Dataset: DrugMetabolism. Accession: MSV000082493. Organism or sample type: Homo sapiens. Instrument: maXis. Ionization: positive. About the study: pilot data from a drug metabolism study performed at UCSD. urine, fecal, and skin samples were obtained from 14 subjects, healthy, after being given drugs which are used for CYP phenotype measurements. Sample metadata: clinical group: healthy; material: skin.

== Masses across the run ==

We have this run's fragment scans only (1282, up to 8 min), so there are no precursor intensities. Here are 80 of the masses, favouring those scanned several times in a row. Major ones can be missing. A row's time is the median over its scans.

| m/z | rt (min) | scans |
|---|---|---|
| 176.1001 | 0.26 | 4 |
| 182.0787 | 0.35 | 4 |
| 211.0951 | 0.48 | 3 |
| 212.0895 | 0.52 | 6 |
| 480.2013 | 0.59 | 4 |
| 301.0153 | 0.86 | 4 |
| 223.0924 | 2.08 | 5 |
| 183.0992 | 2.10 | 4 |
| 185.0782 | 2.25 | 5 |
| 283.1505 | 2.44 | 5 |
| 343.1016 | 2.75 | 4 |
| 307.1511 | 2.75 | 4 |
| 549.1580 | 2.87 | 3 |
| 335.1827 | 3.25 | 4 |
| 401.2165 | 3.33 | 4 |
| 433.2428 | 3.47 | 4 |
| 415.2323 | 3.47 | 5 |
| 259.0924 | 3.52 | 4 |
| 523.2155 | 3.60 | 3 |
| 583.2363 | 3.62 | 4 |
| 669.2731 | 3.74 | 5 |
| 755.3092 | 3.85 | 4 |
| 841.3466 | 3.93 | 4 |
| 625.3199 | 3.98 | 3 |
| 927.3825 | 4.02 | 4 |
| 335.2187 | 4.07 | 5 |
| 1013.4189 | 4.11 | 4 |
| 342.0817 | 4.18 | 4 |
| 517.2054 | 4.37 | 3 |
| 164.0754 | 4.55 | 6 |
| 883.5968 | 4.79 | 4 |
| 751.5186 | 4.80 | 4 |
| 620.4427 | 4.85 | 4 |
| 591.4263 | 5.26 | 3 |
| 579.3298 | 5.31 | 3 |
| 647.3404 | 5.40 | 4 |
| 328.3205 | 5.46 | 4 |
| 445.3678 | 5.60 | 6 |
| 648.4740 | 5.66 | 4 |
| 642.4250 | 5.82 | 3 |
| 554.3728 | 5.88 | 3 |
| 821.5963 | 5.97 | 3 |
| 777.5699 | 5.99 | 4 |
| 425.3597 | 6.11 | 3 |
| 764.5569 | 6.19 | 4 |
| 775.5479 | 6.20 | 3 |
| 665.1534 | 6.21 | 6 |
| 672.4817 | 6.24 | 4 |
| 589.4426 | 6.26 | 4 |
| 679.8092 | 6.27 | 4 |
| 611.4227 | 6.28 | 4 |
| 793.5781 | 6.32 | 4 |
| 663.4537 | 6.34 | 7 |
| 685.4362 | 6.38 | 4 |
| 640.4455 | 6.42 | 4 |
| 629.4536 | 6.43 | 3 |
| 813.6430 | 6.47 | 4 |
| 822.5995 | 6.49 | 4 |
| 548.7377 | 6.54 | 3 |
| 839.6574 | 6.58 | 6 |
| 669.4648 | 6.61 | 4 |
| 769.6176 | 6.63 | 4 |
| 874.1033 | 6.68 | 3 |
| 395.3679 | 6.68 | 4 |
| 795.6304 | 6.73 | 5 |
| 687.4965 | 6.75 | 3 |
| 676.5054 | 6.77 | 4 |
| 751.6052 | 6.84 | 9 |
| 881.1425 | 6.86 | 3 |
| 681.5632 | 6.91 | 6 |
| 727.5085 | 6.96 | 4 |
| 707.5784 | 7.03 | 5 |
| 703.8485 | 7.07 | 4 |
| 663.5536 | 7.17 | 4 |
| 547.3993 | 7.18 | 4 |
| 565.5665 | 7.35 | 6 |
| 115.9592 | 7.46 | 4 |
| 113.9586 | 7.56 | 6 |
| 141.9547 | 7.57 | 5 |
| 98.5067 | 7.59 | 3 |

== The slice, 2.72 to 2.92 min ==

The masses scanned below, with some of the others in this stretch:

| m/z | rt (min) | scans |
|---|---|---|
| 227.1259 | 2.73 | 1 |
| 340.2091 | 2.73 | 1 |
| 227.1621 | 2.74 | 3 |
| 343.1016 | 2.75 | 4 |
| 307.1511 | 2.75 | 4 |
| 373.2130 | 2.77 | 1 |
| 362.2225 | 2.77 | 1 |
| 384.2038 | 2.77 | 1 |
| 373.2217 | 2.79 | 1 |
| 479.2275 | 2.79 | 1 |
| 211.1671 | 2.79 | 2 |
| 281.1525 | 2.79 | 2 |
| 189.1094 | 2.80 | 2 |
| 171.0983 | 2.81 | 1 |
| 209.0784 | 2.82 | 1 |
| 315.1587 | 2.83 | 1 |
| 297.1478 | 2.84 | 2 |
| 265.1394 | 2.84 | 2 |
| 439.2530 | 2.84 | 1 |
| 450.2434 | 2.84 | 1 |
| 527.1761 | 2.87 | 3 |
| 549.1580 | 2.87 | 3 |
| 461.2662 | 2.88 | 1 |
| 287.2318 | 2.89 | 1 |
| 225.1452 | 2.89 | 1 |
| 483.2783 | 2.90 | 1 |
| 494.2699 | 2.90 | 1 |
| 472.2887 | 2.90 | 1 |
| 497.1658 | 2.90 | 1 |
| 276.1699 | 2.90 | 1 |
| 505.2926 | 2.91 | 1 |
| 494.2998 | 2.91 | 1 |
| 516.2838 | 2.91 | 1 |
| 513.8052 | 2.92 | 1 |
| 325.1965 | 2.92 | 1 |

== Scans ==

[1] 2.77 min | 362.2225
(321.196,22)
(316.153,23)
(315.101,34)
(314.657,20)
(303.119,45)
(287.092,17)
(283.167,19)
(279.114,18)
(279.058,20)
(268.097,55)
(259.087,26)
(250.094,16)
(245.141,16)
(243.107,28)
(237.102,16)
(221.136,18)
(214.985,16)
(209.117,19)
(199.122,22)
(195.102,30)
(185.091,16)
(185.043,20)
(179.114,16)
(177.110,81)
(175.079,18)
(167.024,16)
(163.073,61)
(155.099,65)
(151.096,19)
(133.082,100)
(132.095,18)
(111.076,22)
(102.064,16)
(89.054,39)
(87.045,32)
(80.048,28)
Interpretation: Fragments with one fitting formula: 102.064 C3H8N3O+, 87.045 C4H7O2+.

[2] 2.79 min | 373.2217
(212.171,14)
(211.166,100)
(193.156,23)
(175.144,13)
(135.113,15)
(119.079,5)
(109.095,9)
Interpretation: Likely formula C19H32O7 ([M+H]+, ion C19H33O7+). This scan alone may not settle the call. Confidence 0.75.
Peaks: 193.156 = C13H21O+ | 211.166 = C13H23O2+

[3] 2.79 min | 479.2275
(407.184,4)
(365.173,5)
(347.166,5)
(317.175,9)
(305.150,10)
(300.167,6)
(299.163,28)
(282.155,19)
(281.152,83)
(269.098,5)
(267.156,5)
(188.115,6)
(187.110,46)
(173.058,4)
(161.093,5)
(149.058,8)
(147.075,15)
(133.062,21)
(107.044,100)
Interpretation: Composition C25H35O9+; not identified further. Confidence 1.00. Class: Diarylheptanoids.
Peaks: 149.058 = C9H9O2+ | 173.058 = C11H9O2+ | 187.110 = C13H15O+ | 267.156 = C15H23O4+ | 281.152 = C19H21O2+ | 299.163 = C19H23O3+ | 317.175 = C19H25O4+ | 347.166 = C16H27O8+ | 365.173 = C23H25O4+ | 407.184 = C25H27O5+

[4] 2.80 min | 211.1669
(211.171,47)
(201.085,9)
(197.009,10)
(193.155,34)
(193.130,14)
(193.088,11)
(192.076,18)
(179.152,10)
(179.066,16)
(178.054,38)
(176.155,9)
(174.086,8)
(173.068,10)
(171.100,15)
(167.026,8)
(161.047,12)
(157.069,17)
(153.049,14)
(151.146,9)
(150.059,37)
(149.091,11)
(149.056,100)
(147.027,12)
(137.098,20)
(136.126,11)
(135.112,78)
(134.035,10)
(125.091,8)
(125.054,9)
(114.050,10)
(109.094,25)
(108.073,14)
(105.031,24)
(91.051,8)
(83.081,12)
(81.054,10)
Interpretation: Composition C13H23O2+; not identified further. This scan alone may not settle the call.

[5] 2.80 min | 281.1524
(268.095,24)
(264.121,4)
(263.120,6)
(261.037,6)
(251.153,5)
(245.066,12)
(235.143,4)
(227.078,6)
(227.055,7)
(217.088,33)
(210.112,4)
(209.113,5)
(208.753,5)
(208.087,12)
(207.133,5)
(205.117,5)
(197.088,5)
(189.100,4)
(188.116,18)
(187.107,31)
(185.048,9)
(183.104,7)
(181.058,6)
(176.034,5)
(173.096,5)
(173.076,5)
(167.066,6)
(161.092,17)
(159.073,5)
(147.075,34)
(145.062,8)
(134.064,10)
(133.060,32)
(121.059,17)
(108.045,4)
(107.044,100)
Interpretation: Formula candidates: C11H25N2O4S+ 0.59. Top candidate: [M+H]+ of C11H24N2O4S. If C11H25N2O4S+: fragment formulas: 217.088 C10H17O3S+, 207.133 C8H19N2O4+, 205.117 C8H17N2O4+, 187.107 C8H15N2O3+, 161.092 C6H13N2O3+, 147.075 C5H11N2O3+, 133.060 C4H9N2O3+, 121.059 C3H9N2O3+, 107.044 C2H7N2O3+.

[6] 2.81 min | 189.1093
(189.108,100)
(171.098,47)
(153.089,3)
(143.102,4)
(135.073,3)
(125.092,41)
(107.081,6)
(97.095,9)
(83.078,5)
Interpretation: Precursor loses H2O to 171.098, CH2O2 + H2O to 125.092.

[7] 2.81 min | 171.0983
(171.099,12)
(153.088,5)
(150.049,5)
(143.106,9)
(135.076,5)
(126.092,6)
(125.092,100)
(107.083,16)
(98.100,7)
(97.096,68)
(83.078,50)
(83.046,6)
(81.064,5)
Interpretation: Precursor loses CH2O2 to 125.092, CH2O2 + H2O to 107.083.

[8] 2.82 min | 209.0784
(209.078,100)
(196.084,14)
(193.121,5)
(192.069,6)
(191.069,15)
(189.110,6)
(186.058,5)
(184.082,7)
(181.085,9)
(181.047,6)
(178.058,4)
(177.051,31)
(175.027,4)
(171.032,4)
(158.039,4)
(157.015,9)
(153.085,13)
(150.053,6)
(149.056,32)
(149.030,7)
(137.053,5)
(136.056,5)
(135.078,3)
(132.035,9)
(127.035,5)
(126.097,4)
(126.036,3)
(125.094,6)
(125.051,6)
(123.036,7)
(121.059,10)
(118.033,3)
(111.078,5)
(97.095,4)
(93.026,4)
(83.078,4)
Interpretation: Tentative composition C9H14NaO4+.

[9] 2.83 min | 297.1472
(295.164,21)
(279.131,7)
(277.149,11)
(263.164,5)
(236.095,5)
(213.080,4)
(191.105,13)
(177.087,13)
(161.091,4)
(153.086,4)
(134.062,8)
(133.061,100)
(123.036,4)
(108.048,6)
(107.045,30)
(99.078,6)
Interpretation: Tentative composition C19H21O3+. Some main peaks are unassigned, so the spectrum may be mixed.

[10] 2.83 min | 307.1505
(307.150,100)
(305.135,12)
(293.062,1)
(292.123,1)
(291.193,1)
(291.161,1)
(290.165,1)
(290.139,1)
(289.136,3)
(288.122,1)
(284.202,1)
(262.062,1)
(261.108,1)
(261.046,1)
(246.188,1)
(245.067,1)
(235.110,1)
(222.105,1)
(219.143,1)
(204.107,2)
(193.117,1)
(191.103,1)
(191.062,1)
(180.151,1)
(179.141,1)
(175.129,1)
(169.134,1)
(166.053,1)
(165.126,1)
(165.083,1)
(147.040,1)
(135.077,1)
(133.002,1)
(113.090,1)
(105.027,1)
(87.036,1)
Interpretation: Tentative composition C15H24NaO5+. This scan alone may not settle the call.

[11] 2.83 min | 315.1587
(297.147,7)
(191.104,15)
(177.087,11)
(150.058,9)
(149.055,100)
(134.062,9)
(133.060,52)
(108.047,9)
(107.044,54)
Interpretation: Tentative composition C19H23O4+. This scan alone may not settle the call. Some main peaks are unassigned, so the spectrum may be mixed.

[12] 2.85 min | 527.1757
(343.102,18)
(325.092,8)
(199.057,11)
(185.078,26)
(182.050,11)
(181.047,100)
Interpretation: Tentative composition C24H31O13+. This scan alone may not settle the call. Some main peaks are unassigned, so the spectrum may be mixed.

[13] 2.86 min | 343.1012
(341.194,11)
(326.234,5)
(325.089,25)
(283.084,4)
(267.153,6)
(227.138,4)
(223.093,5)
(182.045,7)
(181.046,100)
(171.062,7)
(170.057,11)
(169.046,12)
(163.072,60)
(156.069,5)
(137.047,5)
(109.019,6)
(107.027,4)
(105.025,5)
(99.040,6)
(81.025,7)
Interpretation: Tentative composition C15H19O9+. This scan alone may not settle the call. Some main peaks are unassigned, so the spectrum may be mixed.

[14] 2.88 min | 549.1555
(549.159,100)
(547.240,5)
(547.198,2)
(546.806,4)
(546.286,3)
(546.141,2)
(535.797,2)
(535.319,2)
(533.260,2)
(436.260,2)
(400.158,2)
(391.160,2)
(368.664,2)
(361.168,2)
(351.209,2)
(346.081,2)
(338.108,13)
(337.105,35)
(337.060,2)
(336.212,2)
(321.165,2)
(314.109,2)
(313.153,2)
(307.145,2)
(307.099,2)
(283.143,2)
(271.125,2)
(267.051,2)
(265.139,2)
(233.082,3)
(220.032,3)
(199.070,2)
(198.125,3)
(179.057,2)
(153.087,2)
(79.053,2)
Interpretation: Likely formula C24H30O13 ([M+Na]+, ion C24H30NaO13+). This ion alone may not settle the call. Confidence 0.72.
Peaks: 153.087 = C7H14NaO2+ | 233.082 = C13H13O4+ | 265.139 = C13H22NaO4+ | 267.051 = C12H11O7+ | 313.153 = C21H22NaO+ | 337.105 = C18H18NaO5+ | 391.160 = C17H27O10+ | 549.159 = C24H30NaO13+ (precursor)

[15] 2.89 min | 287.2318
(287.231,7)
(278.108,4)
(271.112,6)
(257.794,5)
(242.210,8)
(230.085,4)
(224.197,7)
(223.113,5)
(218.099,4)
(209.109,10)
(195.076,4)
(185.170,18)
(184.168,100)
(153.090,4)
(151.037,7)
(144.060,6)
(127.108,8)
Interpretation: [M+H]+ of C15H30N2O3, probably carboxymethyl-dimethyl-[3-(octanoylamino)propyl]azanium, CCCCCCCC(=O)NCCC[N+](C)(C)CC(=O)[O-]. This scan alone may not settle the call. Confidence 0.75.
Structure candidates for C15H30N2O3 [M+H]+, most likely first: carboxymethyl-dimethyl-[3-(octanoylamino)propyl]azanium, CCCCCCCC(=O)NCCC[N+](C)(C)CC(=O)[O-], p=0.75 | something else, p=0.25
Peaks: 153.090 = C9H13O2+ | 184.168 = C11H22NO+ | 242.210 = C14H28NO2+ (loss of CH3NO) | 287.231 = C15H31N2O3+ (precursor)

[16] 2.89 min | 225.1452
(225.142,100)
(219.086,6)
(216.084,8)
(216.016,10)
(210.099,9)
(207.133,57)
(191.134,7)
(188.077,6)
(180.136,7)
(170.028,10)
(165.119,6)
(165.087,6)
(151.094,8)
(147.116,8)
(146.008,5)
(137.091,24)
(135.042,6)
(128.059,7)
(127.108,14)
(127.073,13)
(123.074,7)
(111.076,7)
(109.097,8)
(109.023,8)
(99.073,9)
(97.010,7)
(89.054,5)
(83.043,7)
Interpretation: Precursor loses H2O to 207.133. Formula candidates: C8H21N2O5+ 0.13.

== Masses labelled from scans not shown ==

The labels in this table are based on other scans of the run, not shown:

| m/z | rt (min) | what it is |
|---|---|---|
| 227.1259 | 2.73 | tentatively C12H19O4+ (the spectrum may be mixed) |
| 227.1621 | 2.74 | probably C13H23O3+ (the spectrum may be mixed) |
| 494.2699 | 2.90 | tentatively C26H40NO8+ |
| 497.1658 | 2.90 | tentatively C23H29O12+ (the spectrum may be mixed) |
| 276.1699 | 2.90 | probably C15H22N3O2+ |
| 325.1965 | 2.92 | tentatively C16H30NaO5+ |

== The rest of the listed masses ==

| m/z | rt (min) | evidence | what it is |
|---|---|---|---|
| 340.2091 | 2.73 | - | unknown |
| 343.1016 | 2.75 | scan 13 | tentatively C15H19O9+ (the spectrum may be mixed) |
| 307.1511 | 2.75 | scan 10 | tentatively C15H24NaO5+ |
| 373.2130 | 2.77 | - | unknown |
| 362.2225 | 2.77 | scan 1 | unknown |
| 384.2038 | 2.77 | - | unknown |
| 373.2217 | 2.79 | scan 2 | probably C19H32O7 [M+H]+ |
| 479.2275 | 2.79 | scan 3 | C25H35O9+ |
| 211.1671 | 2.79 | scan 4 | probably C13H23O2+ |
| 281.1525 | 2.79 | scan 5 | unknown |
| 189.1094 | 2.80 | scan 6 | unknown |
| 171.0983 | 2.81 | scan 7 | unknown |
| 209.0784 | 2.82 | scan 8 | tentatively C9H14NaO4+ |
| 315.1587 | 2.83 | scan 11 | tentatively C19H23O4+ (the spectrum may be mixed) |
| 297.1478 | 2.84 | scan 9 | tentatively C19H21O3+ (the spectrum may be mixed) |
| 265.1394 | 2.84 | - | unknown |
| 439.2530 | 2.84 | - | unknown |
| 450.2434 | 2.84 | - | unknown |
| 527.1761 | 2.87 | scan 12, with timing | probably [M+H]+ of the molecule that gives 549.1580 (C24H30O13) |
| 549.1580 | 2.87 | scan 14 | probably C24H30O13 [M+Na]+ |
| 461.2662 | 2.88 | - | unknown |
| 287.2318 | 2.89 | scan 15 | likely carboxymethyl-dimethyl-[3-(octanoylamino)propyl]azanium, C15H30N2O3 [M+H]+, usually a lab contaminant |
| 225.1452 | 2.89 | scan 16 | unknown |
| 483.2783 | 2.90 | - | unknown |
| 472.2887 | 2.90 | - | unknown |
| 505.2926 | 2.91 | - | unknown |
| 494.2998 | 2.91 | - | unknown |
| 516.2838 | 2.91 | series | likely a PEG-type polymer or detergent, one of a series with steps of C2H4O |
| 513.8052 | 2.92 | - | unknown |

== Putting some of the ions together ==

- At 2.87 min, 2 masses probably come from one molecule, C24H30O13: 549.1580 [M+Na]+ and 527.1761 [M+H]+.